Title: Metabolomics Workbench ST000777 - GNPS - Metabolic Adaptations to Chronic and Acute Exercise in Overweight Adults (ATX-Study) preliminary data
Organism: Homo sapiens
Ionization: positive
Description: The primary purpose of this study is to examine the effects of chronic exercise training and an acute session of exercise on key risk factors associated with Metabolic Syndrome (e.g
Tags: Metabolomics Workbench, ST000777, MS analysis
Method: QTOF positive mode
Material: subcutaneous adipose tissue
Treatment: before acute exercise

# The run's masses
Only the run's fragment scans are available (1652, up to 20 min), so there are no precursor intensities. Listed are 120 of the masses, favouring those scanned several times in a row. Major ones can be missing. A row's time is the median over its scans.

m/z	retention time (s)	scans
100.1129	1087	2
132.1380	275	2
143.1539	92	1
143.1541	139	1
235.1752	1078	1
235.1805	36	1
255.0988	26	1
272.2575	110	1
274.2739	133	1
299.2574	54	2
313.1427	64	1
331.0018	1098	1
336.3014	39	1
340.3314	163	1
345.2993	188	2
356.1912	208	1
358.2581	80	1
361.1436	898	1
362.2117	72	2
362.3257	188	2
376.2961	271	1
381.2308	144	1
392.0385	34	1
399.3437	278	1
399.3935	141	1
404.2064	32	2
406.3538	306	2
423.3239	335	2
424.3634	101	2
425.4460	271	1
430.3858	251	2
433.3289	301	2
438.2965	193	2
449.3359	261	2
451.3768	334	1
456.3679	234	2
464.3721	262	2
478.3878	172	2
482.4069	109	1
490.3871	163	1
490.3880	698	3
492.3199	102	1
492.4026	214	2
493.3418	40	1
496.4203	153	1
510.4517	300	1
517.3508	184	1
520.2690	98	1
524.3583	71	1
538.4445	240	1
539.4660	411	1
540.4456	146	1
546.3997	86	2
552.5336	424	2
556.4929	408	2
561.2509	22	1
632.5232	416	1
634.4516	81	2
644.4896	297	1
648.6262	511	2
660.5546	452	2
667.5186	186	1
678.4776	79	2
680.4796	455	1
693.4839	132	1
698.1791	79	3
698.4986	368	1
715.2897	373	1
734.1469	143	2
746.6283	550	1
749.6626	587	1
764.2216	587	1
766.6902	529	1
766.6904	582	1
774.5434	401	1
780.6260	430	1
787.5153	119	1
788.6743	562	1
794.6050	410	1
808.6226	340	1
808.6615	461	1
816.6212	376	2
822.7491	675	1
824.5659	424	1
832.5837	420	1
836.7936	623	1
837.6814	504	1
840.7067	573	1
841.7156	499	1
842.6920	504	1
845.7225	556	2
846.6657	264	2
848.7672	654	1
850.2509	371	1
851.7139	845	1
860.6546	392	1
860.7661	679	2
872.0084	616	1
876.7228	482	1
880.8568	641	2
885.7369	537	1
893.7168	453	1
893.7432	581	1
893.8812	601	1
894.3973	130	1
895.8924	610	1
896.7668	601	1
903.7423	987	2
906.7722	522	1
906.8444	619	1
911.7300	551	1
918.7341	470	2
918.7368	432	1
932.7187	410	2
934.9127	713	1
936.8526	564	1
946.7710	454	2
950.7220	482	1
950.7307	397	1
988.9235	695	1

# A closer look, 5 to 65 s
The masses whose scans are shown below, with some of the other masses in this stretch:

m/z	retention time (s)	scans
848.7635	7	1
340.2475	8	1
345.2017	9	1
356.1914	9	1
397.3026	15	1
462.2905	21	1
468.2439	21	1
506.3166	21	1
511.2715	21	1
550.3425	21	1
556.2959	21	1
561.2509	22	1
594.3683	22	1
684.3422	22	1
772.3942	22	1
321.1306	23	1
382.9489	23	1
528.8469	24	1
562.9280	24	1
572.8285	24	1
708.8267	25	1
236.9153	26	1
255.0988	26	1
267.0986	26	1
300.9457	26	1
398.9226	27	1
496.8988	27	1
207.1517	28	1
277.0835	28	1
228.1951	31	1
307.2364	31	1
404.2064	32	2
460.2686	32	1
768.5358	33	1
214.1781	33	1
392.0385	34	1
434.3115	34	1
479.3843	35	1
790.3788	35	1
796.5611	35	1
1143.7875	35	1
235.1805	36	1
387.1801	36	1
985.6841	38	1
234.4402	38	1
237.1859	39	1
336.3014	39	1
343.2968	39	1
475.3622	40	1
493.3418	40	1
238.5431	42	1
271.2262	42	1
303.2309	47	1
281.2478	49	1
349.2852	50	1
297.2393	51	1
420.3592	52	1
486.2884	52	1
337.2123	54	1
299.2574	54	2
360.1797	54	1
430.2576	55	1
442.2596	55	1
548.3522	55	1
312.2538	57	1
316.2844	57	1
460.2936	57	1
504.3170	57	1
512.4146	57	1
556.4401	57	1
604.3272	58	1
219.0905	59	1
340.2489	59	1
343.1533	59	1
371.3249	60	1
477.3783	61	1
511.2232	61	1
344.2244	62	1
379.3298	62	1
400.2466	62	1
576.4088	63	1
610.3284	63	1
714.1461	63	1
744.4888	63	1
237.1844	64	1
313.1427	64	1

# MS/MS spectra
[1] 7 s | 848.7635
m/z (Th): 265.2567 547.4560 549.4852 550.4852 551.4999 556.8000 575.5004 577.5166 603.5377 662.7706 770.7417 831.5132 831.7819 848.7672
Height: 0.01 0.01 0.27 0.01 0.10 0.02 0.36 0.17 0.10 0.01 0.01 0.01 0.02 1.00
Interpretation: Level 3: TG 50:2 | C53H98O6 | [M+NH4]+.
Peak assignments: 549.4852 C35H65O4+; 551.4999 C35H67O4+; 575.5004 C37H67O4+; 577.5166 C37H69O4+; 603.5377 C39H71O4+; 770.7417 C51H96NO3+ loss of C2H6O3; 848.7672 C53H102NO6+ (precursor)

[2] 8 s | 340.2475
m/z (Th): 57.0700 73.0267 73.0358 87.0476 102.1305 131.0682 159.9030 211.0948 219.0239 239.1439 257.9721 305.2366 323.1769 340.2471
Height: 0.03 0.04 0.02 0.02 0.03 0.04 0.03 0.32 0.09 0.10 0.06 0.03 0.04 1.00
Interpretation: Tentative composition C19H34NO4+.

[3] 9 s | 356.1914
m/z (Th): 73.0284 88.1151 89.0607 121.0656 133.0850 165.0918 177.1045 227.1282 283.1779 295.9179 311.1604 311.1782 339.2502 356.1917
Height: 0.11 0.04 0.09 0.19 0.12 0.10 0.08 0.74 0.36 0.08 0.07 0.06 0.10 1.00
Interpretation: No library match. Formula: undetermined. Fragments with one fitting formula: 165.0918 C10H13O2+, 121.0656 C8H9O+, 89.0607 C4H9O2+, 73.0284 C3H5O2+.

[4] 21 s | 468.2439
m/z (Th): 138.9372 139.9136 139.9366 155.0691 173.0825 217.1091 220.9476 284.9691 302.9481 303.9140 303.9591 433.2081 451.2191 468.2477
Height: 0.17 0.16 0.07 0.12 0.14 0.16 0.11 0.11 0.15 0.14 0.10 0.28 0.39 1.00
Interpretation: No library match. Formula: undetermined. Precursor loses NH3 to 451.2191, H2O + NH3 to 433.2081.

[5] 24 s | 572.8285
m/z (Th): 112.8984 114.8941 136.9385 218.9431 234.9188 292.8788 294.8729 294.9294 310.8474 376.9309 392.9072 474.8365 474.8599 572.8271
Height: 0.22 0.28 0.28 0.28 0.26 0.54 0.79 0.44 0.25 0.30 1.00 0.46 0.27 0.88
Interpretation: Reads as inorganic or metal-containing ion. Estimated probability 0.80.

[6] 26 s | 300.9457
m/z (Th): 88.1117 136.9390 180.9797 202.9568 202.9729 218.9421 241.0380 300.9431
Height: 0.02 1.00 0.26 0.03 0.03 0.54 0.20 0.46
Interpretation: Reads as inorganic or metal-containing ion. Estimated probability 0.80.

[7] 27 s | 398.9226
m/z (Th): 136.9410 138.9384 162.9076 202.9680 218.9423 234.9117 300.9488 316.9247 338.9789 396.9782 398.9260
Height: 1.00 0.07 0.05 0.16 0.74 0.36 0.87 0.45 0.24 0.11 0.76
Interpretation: Reads as inorganic or metal-containing ion. Estimated probability 0.80.

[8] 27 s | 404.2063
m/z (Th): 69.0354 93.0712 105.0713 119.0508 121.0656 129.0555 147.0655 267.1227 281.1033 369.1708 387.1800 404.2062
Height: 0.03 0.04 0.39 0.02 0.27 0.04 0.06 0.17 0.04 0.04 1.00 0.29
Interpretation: C22H30NO6+; most likely C22H26O6 as [M+NH4]+. No structure assigned. Estimated probability 0.99.
Candidates for C22H26O6 [M+NH4]+, with the chance of each: Cc1ccc(C2OC3COC(c4ccc(C)cc4)OC3C(C(O)CO)O2)cc1 (47%); Cc1cccc(C2OC3COC(c4cccc(C)c4)OC3C(C(O)CO)O2)c1 (6%); Cc1ccccc1C1OC2COC(c3ccccc3C)OC2C(C(O)CO)O1 (5%); Cc1ccc(C2OCC(C3OC(c4ccc(C)cc4)OC3C(O)CO)O2)cc1 (4%); other (38%)
Peak assignments: 121.0656 C8H9O+; 129.0555 C6H9O3+; 147.0655 C6H11O4+; 267.1227 C14H19O5+ loss of C8H11NO; 387.1800 C22H27O6+ loss of NH3; 404.2062 C22H30NO6+ (precursor)

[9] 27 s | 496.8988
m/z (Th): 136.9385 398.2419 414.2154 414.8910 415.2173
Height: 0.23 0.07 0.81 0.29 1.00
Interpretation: Reads as inorganic or metal-containing ion. This scan alone may not settle the call. Estimated probability 0.74.

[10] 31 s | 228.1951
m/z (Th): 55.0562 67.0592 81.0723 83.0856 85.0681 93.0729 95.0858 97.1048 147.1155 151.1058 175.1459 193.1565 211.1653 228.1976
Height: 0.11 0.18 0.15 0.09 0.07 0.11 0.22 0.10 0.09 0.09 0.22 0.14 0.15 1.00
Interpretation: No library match. Formula: undetermined. Fragments with one fitting formula: 95.0858 C7H11+, 83.0856 C6H11+.

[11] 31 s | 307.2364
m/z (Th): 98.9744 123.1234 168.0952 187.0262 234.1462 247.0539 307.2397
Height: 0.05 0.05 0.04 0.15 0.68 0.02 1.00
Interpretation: Tentative composition C18H31N2O2+.

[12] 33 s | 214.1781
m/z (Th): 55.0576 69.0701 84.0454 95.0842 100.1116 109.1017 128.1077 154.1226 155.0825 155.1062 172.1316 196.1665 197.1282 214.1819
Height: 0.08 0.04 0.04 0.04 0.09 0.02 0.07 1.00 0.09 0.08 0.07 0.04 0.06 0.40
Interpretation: C12H24NO2+; most likely C12H23NO2 as [M+H]+. No structure assigned. Estimated probability 0.82.
Peak assignments: 100.1116 C6H14N+ loss of C6H10O2; 128.1077 C7H14NO+ loss of C5H10O; 154.1226 C9H16NO+ loss of C3H8O; 155.1062 C9H15O2+ loss of C3H9N; 214.1819 C12H24NO2+ (precursor)

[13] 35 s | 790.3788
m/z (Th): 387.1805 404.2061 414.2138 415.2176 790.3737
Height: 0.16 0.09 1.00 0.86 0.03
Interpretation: C44H56NO12+; most likely C22H26O6 as [2M+NH4]+. No structure assigned. Another ion of the same compound would help confirm this. Estimated probability 0.82.
Peak assignments: 387.1805 C22H27O6+; 404.2061 C22H30NO6+; 414.2138 C20H32NO8+; 415.2176 C17H35O11+; 790.3737 C44H56NO12+ (precursor)

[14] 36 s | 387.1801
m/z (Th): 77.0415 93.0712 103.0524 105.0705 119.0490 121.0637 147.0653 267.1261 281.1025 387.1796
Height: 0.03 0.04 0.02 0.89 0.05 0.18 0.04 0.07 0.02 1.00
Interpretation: Elutes with scan 8, and together they fit one molecule, C22H26O6, as [M+NH4]+ there and [M+H]+ here. That would make the ion C22H27O6+.
Candidates for C22H26O6 [M+H]+, with the chance of each: Cc1ccc(C2OC3COC(c4ccc(C)cc4)OC3C(C(O)CO)O2)cc1 (51%); Cc1ccc(C2OCC(C3OC(c4ccc(C)cc4)OC3C(O)CO)O2)cc1 (5%); Cc1ccc(C2OCC(C(O)C(O)C3COC(c4ccc(C)cc4)O3)O2)cc1 (4%); other (40%)
Peak assignments: 105.0705 C8H9+; 119.0490 C8H7O+; 121.0637 C8H9O+; 147.0653 C6H11O4+; 387.1796 C22H27O6+ (precursor)

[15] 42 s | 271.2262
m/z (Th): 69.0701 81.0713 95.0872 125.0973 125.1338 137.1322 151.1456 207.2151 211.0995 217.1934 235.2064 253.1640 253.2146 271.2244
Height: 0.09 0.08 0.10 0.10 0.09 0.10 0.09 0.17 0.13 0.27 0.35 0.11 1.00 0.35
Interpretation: C16H31O3+; most likely C16H30O3 as [M+H]+. No structure assigned. This scan alone may not settle the call. Estimated probability 0.75.
Peak assignments: 69.0701 C5H9+; 137.1322 C10H17+ loss of C6H14O3; 235.2064 C16H27O+ loss of 2 H2O; 253.2146 C16H29O2+ loss of H2O; 271.2244 C16H31O3+ (precursor)

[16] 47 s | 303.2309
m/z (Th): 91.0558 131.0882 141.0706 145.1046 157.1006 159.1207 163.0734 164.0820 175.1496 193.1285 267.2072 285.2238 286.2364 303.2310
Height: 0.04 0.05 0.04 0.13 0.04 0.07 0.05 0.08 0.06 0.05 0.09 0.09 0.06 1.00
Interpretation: The ion is C20H31O2+.

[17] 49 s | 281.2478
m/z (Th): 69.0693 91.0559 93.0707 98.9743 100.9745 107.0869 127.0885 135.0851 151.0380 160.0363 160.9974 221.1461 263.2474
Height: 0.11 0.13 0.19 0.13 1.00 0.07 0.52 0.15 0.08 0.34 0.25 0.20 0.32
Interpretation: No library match. Formula: undetermined. Fragments with one fitting formula: 93.0707 C7H9+, 69.0693 C5H9+.

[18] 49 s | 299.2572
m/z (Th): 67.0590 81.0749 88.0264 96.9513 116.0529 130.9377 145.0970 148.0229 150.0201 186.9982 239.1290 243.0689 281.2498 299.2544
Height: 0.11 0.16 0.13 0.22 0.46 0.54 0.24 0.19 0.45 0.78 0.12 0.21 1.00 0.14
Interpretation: The ion is C18H35O3+. Some main peaks are unassigned, so the spectrum may be mixed.

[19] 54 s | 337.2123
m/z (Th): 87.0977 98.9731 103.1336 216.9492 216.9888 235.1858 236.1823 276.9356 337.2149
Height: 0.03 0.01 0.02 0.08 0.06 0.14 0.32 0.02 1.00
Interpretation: Tentative composition C18H34KO3+. Another ion of the same compound would help confirm this.

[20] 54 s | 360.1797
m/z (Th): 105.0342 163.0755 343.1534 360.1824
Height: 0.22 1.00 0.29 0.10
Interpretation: [M+NH4]+ of C20H22O5; a weak lead is Di(propylene glycol) dibenzoate, CC(COCC(C)OC(=O)c1ccccc1)OC(=O)c1ccccc1 or something close to it. Estimated probability 0.58.
Candidates for C20H22O5 [M+NH4]+, with the chance of each: Di(propylene glycol) dibenzoate, CC(COCC(C)OC(=O)c1ccccc1)OC(=O)c1ccccc1 (40%); 3-(3-benzoyloxypropoxy)propyl benzoate, O=C(OCCCOCCCOC(=O)c1ccccc1)c1ccccc1 (8%); 2-(2-benzoyloxypropoxy)propyl benzoate, CC(COC(=O)c1ccccc1)OCC(C)OC(=O)c1ccccc1 (4%); 2-(1-benzoyloxypropan-2-yloxy)propyl benzoate, CC(COC(=O)c1ccccc1)OC(C)COC(=O)c1ccccc1 (3%); other (45%)
Peak assignments: 105.0342 C7H5O+; 163.0755 C10H11O2+ loss of C10H15NO3; 343.1534 C20H23O5+ loss of NH3; 360.1824 C20H26NO5+ (precursor)

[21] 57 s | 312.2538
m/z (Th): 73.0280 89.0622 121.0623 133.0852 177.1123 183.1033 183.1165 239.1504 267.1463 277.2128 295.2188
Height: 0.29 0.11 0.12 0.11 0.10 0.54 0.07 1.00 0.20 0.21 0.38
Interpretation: The ion is C18H34NO3+.

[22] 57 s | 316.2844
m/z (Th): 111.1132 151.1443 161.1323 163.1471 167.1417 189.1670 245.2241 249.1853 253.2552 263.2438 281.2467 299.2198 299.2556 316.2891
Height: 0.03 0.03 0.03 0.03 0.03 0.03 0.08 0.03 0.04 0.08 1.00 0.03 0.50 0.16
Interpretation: Tentative composition C18H38NO3+. This scan alone may not settle the call. Estimated probability 0.73.
Peak assignments: 281.2467 C18H33O2+ loss of H2O + NH3

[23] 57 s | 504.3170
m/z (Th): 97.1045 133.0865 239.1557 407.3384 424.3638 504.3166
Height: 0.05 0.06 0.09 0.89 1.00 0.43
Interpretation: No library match. Formula: undetermined. Precursor loses SO3 to 424.3638. Fragments with one fitting formula: 133.0865 C6H13O3+.

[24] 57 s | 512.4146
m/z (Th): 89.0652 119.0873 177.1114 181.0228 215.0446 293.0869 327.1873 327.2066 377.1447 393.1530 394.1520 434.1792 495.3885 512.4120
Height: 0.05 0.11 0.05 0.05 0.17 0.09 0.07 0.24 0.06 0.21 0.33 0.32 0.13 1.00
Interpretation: Tentative composition C26H58NO8+. This scan alone may not settle the call.

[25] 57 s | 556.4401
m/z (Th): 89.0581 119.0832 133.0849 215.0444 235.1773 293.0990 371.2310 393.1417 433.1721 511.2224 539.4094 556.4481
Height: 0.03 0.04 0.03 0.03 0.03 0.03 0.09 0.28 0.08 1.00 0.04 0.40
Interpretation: Tentative composition C28H62NO9+. Some main peaks are unassigned, so the spectrum may be mixed.

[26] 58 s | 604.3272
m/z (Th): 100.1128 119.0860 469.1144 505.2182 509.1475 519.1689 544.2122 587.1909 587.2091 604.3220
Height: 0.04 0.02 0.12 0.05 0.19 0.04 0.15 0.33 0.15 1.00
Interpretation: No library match. Formula: undetermined. Fragments with one fitting formula: 119.0860 C9H11+, 100.1128 C6H14N+.

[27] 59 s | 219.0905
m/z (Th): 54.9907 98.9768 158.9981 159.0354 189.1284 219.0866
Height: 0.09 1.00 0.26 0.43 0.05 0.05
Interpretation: Reads as metal adduct ion. Estimated probability 0.71.

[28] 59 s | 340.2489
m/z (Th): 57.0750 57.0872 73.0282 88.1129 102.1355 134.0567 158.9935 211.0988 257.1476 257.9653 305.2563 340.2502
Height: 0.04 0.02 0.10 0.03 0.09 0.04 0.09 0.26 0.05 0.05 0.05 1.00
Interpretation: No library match. Formula: undetermined. Fragments with one fitting formula: 88.1129 C5H14N+, 73.0282 C3H5O2+.

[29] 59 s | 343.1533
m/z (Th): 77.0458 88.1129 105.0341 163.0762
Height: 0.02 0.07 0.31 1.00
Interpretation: [M+H]+ of C20H22O5; best candidate, uncertain: Di(propylene glycol) dibenzoate, CC(COCC(C)OC(=O)c1ccccc1)OC(=O)c1ccccc1. Estimated probability 0.64.
Candidates for C20H22O5 [M+H]+, with the chance of each: Di(propylene glycol) dibenzoate, CC(COCC(C)OC(=O)c1ccccc1)OC(=O)c1ccccc1 (64%); 3-(3-benzoyloxypropoxy)propyl benzoate, O=C(OCCCOCCCOC(=O)c1ccccc1)c1ccccc1 (17%); 2-(2-benzoyloxypropoxy)propyl benzoate, CC(COC(=O)c1ccccc1)OCC(C)OC(=O)c1ccccc1 (12%); other (7%)
Peak assignments: 105.0341 C7H5O+; 163.0762 C10H11O2+ loss of C10H12O3

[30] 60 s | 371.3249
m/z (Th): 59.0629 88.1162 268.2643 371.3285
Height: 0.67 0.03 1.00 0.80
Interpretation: Tentative composition C21H43N2O3+. Estimated probability 0.85.
Peak assignments: 268.2643 C17H34NO+ loss of C4H9NO2; 371.3285 C21H43N2O3+ (precursor)

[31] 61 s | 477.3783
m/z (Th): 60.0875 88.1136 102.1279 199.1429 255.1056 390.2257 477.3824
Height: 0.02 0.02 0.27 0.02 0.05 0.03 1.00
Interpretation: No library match. Candidate ion formulas, none certain: C27H49N4O3+, score 0.11. Fragments with one fitting formula: 102.1279 C6H16N+.

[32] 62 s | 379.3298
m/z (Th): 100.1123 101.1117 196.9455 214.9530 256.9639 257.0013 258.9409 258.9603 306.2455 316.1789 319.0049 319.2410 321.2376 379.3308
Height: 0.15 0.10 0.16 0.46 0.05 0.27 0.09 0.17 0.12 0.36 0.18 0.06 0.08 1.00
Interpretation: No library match. Formula: undetermined. Fragments with one fitting formula: 100.1123 C6H14N+.

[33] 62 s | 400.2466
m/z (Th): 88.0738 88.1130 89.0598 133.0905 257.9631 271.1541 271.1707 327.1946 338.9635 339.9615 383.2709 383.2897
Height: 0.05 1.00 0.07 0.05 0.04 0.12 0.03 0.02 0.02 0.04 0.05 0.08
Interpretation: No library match. Formula: undetermined. Fragments with one fitting formula: 89.0598 C4H9O2+, 88.1130 C5H14N+.

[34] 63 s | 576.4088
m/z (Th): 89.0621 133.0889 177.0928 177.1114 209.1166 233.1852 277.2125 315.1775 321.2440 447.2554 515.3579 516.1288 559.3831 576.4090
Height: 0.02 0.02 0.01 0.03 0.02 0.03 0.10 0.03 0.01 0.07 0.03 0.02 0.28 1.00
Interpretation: [M+NH4]+ of C30H54O9; best candidate, uncertain: Anapoe-X-114, CC(C)(C)CC(C)(C)c1ccc(OCCOCCOCCOCCOCCOCCOCCOCCO)cc1. This scan alone may not settle the call. Estimated probability 0.56.
Candidates for C30H54O9 [M+NH4]+, with the chance of each: Anapoe-X-114, CC(C)(C)CC(C)(C)c1ccc(OCCOCCOCCOCCOCCOCCOCCOCCO)cc1 (56%); CCCCCCCCc1ccc(OCCOCCOCCOCCOCCOCCOCCOCCO)cc1 (4%); other (40%)
Peak assignments: 177.1114 C8H17O4+; 209.1166 C12H17O3+; 515.3579 C28H51O8+ loss of C2H7NO; 559.3831 C30H55O9+ loss of NH3; 576.4090 C30H58NO9+ (precursor)

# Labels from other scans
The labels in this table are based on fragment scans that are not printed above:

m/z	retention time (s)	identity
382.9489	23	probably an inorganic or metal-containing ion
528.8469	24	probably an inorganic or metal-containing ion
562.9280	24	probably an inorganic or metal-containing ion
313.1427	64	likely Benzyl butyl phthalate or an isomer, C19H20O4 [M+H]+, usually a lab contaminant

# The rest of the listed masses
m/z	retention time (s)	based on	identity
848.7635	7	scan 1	TG 50:2, C53H98O6 [M+NH4]+
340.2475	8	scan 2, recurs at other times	tentatively C19H34NO4+ (perhaps background, or a peak's tail)
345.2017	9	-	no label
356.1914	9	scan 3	no label
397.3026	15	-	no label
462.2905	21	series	likely a PEG-type polymer or detergent, in a series with steps of C2H4O
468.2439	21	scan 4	no label
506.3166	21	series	likely a PEG-type polymer or detergent, in a series with steps of C2H4O
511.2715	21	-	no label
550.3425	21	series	likely a PEG-type polymer or detergent, in a series with steps of C2H4O
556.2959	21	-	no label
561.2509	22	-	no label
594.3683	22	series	likely a PEG-type polymer or detergent, in a series with steps of C2H4O
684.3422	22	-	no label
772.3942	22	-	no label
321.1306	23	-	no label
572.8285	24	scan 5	probably an inorganic or metal-containing ion
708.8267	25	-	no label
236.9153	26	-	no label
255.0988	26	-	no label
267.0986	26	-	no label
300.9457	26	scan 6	probably an inorganic or metal-containing ion
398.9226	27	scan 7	probably an inorganic or metal-containing ion
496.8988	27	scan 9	probably an inorganic or metal-containing ion
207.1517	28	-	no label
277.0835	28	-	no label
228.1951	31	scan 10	no label
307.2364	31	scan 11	tentatively C18H31N2O2+
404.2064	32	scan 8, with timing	probably [M+NH4]+ of the molecule that gives 387.1801 (C22H26O6)
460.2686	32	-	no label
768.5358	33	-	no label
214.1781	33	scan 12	probably C12H23NO2 [M+H]+
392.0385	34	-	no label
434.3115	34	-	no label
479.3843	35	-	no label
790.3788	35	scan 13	probably C22H26O6 [2M+NH4]+
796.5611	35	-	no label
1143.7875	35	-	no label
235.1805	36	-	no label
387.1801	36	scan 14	probably C22H26O6 [M+H]+
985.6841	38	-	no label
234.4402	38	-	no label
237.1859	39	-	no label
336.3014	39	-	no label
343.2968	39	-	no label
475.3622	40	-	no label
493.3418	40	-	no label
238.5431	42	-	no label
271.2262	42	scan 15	probably C16H30O3 [M+H]+
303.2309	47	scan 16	probably C20H31O2+
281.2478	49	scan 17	no label
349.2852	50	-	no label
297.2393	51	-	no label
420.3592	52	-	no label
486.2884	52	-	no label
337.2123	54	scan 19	tentatively C18H34KO3+
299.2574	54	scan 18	probably C18H35O3+ (the spectrum may be mixed)
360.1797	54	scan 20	tentatively Di(propylene glycol) dibenzoate or an isomer, C20H22O5 [M+NH4]+, usually a lab contaminant
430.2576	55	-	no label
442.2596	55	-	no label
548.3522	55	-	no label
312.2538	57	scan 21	probably C18H34NO3+
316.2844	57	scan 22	tentatively C18H38NO3+
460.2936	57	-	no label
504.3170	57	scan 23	no label
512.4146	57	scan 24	tentatively C26H58NO8+
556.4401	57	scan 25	tentatively C28H62NO9+ (the spectrum may be mixed)
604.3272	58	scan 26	no label
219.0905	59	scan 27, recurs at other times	probably a metal adduct ion (perhaps background, or a peak's tail)
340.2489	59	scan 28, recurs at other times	no label (perhaps background, or a peak's tail)
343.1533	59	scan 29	tentatively Di(propylene glycol) dibenzoate, C20H22O5 [M+H]+, usually a lab contaminant
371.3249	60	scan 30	tentatively C21H43N2O3+
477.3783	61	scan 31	no label
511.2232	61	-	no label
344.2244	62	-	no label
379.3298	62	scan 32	no label
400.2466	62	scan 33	no label
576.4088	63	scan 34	tentatively Anapoe-X-114, C30H54O9 [M+NH4]+, usually a lab contaminant
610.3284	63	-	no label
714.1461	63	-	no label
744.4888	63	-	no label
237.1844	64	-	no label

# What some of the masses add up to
- At 36 s, 2 masses probably come from one molecule, C22H26O6: 387.1801 [M+H]+ and 404.2064 [M+NH4]+.